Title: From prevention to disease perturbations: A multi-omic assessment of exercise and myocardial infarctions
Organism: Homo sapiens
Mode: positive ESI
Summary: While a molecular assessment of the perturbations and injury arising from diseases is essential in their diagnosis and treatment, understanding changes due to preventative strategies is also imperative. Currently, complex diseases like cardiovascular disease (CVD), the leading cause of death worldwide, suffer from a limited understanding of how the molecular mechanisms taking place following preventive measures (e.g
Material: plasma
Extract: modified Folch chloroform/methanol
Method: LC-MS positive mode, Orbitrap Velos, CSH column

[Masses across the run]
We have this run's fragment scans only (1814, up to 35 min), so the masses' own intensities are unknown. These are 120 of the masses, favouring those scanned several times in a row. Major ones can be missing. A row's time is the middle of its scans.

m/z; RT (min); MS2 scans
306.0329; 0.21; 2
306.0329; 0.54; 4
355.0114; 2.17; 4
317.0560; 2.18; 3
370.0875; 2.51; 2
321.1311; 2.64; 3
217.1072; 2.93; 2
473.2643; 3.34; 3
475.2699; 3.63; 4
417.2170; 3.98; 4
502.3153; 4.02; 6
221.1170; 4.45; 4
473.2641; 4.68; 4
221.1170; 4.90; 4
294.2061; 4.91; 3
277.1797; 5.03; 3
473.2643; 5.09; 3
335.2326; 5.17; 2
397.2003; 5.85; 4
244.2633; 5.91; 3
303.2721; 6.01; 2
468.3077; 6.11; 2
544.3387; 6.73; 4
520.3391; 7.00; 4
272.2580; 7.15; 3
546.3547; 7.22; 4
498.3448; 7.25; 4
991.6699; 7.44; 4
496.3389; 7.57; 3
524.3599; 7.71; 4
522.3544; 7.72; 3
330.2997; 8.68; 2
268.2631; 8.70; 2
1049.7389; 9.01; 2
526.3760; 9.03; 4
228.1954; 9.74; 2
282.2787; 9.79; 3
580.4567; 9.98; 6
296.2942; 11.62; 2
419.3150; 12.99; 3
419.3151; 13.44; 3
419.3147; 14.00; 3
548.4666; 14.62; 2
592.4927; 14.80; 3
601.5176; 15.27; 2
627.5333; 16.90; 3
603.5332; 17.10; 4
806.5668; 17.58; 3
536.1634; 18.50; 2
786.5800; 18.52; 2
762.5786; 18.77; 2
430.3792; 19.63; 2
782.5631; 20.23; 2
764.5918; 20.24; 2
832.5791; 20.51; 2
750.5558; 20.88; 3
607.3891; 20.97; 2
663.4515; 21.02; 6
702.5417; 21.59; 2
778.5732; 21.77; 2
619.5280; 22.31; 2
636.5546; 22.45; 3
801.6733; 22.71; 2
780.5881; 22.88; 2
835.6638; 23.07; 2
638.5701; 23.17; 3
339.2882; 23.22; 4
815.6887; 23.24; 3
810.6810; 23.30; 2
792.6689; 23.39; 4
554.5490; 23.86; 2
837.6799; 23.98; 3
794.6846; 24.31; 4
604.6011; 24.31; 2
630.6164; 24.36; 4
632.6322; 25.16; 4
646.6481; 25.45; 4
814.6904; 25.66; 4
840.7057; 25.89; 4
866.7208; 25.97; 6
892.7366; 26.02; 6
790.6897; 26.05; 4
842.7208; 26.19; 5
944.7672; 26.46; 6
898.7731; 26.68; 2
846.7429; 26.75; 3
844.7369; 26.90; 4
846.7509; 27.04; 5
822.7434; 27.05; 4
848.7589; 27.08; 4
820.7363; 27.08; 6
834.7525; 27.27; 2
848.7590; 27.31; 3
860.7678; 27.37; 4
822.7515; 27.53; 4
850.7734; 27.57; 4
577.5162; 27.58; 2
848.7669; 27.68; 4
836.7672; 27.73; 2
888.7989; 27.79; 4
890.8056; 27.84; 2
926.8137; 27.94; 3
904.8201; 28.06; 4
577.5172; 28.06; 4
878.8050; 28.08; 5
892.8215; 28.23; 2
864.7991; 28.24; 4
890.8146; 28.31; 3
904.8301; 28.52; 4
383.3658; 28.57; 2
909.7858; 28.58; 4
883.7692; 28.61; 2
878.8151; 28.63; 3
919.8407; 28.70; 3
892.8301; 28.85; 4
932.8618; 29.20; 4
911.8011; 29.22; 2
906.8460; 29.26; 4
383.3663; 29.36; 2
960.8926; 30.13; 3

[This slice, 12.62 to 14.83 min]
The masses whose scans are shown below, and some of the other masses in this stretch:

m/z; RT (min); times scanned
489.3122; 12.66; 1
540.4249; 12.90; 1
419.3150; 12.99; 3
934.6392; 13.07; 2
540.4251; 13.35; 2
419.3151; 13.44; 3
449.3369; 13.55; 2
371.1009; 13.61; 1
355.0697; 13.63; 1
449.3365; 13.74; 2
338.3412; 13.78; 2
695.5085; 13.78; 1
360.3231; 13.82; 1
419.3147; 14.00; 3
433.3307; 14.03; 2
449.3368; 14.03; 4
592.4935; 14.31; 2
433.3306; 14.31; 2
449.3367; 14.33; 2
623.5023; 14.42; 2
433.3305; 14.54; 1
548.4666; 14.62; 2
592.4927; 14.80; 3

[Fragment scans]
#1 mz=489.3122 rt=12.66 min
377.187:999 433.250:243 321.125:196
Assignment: Peaks explained: 433.250 C25H38O4P+, 377.187 C21H30O4P+. Ion C29H46O4P+, likely [M+H]+ of C29H45O4P; structure open.
Possible structures for C29H45O4P [M+H]+ (probability):
- bis(2,4-ditert-butylphenyl) methyl phosphate, COP(=O)(Oc1ccc(C(C)(C)C)cc1C(C)(C)C)Oc1ccc(C(C)(C)C)cc1C(C)(C)C, p=37%
- other, p=63%

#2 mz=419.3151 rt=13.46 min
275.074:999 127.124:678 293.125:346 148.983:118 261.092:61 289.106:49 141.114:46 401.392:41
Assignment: Composition C26H43O4+; not identified further. A better scan would help confirm this. Much of the strong signal is not assigned to this ion.

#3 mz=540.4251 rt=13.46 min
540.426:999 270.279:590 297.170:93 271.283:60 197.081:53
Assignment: Assigned ions: 297.170 C16H25O5+, 270.279 C17H36NO+. C31H58NO6+ fits the precursor's mass; [M+H]+ of C31H57NO6. Structure not assigned.

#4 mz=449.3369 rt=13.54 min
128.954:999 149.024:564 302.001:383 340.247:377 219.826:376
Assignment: Best ion formula, uncertain: C26H45N2O4+. A better scan would help confirm this.

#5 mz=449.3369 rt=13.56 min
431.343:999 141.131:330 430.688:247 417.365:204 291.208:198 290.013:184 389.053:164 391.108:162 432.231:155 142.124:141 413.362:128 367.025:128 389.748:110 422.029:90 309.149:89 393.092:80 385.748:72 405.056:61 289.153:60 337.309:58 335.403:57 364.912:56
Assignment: Best ion formula, uncertain: C26H45N2O4+. A better scan would help confirm this. Much of the strong signal is not assigned to this ion.

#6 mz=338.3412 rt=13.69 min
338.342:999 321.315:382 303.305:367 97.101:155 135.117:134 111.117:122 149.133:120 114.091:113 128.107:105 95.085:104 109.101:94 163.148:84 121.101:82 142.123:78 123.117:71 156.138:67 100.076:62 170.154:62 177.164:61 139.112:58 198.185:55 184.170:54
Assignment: Losses: H3N (ammonia) to 321.315. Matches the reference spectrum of FA 22:1 amide: C22H43NO, ion [M+H]+.

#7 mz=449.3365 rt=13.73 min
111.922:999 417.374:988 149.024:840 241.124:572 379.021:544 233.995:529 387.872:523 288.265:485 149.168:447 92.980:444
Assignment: Best ion formula, uncertain: C26H45N2O4+. A better scan would help confirm this.

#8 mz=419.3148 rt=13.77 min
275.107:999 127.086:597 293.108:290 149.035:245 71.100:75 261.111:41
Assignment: Best ion formula, uncertain: C26H43O4+. A better scan would help confirm this. Much of the strong signal is not assigned to this ion.

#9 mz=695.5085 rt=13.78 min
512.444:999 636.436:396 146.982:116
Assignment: Ion C37H73N2NaO6P+, likely [M+Na]+ of C37H73N2O6P; structure open. Class: Sphingolipids.

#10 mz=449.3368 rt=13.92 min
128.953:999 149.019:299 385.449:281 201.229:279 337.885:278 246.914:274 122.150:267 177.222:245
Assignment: Best ion formula, uncertain: C26H45N2O4+. A better scan would help confirm this.

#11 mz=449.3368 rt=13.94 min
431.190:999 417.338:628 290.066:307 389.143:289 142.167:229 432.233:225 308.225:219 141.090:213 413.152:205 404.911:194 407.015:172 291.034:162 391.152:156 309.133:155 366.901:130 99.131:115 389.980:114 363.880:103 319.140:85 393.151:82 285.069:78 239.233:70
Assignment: Best ion formula, uncertain: C26H45N2O4+. A better scan would help confirm this. Much of the strong signal is not assigned to this ion.

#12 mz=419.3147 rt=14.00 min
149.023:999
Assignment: [M+H]+ of C26H42O4; a weak lead is Octyl decyl phthalate, CCCCCCCCCCOC(=O)c1ccccc1C(=O)OCCCCCCCC or something close to it. Class: Benzene and substituted derivatives.

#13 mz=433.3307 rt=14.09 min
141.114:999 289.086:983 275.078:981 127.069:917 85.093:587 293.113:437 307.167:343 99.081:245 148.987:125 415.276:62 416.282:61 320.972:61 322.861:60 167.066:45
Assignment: Best ion formula, uncertain: C27H45O4+. A better scan would help confirm this. Much of the strong signal is not assigned to this ion.

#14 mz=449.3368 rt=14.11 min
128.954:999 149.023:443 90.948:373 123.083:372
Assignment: Best ion formula, uncertain: C26H45N2O4+. A better scan would help confirm this.

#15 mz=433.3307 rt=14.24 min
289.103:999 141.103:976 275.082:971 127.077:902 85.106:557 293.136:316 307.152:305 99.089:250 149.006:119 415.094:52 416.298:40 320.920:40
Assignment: Best ion formula, uncertain: C27H45O4+. A better scan would help confirm this. Much of the strong signal is not assigned to this ion.

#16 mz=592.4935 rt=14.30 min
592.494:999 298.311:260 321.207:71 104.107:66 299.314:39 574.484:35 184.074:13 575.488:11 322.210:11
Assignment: Assigned product ions: 321.207 C19H29O4+, 298.311 C19H40NO+. Best formula C36H65NO5 as [M+H]+; not identified further.

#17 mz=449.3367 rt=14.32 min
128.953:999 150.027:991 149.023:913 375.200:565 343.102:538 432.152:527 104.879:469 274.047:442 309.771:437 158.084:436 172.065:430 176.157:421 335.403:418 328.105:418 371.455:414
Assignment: Best ion formula, uncertain: C26H45N2O4+. A better scan would help confirm this.

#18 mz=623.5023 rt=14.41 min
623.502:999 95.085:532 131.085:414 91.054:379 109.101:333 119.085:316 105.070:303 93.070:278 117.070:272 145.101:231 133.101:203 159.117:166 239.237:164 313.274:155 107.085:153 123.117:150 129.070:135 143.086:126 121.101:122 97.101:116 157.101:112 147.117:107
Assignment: Peaks explained: 131.085 C10H11+, 95.085 C7H11+, 91.054 C7H7+. Ion C41H67O4+, likely [M+H-H2O]+ of C41H68O5; structure open. Class: Glycerolipids.

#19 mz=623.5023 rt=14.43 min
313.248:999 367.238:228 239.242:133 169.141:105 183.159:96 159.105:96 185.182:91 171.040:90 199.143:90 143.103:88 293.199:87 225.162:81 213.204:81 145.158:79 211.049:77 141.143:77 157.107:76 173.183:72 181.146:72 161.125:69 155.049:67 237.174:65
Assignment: Composition C41H67O4+; not identified further. A better scan would help confirm this. Much of the strong signal is not assigned to this ion.

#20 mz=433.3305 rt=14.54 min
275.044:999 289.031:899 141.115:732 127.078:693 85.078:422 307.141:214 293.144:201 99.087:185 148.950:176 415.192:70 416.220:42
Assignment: Best ion formula, uncertain: C27H45O4+. A better scan would help confirm this. Much of the strong signal is not assigned to this ion.

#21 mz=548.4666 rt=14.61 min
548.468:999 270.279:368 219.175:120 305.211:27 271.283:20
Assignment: Precursor ion composition C34H62NO4+; no structure assigned.

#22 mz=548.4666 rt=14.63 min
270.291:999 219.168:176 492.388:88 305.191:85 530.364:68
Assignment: Candidate ion formulas, none certain: C34H62NO4+, score 0.26. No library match.

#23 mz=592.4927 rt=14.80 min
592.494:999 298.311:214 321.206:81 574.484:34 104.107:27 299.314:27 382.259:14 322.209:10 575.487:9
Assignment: Fragment formulas: 321.206 C19H29O4+, 298.311 C19H40NO+. Ion C36H66NO5+; neutral C36H65NO5, RDBE 5; structure open.

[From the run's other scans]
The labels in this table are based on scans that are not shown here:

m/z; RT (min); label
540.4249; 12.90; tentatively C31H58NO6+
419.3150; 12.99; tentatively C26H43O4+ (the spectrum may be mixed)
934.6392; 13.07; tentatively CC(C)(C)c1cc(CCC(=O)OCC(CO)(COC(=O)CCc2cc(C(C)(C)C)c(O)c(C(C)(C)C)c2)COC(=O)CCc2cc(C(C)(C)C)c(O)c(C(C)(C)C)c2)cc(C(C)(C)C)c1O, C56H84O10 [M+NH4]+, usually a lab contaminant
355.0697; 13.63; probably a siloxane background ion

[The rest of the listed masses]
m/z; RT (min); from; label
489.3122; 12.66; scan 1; probably C29H45O4P [M+H]+
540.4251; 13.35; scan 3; probably C31H57NO6 [M+H]+
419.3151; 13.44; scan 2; probably C26H43O4+ (the spectrum may be mixed)
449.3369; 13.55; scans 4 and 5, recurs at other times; tentatively C26H45N2O4+ (perhaps background, or a peak's tail)
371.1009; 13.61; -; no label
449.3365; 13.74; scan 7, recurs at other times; tentatively C26H45N2O4+ (perhaps background, or a peak's tail)
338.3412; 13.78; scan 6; putatively FA 22:1 amide, C22H43NO [M+H]+, usually a lab contaminant
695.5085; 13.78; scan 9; probably C37H73N2O6P [M+Na]+
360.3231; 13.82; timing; probably [M+Na]+ of the molecule that gives 338.3412 (putatively FA 22:1 amide), usually a lab contaminant
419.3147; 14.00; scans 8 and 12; tentatively Octyl decyl phthalate or an isomer, C26H42O4 [M+H]+, usually a lab contaminant
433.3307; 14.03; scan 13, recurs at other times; tentatively C27H45O4+ (the spectrum may be mixed) (perhaps background, or a peak's tail)
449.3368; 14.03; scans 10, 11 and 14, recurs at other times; tentatively C26H45N2O4+ (perhaps background, or a peak's tail)
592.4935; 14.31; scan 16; probably C36H65NO5 [M+H]+
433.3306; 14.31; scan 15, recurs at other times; tentatively C27H45O4+ (the spectrum may be mixed) (perhaps background, or a peak's tail)
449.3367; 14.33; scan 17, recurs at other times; tentatively C26H45N2O4+ (perhaps background, or a peak's tail)
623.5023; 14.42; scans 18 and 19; probably C41H68O5 [M+H-H2O]+
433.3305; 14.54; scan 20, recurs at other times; tentatively C27H45O4+ (the spectrum may be mixed) (perhaps background, or a peak's tail)
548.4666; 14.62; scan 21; C34H62NO4+
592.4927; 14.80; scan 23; C36H66NO5+

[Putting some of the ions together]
- At 13.78 min, 2 masses probably come from one molecule, putatively FA 22:1 amide (C22H43NO), usually a lab contaminant: 338.3412 [M+H]+ and 360.3231 [M+Na]+.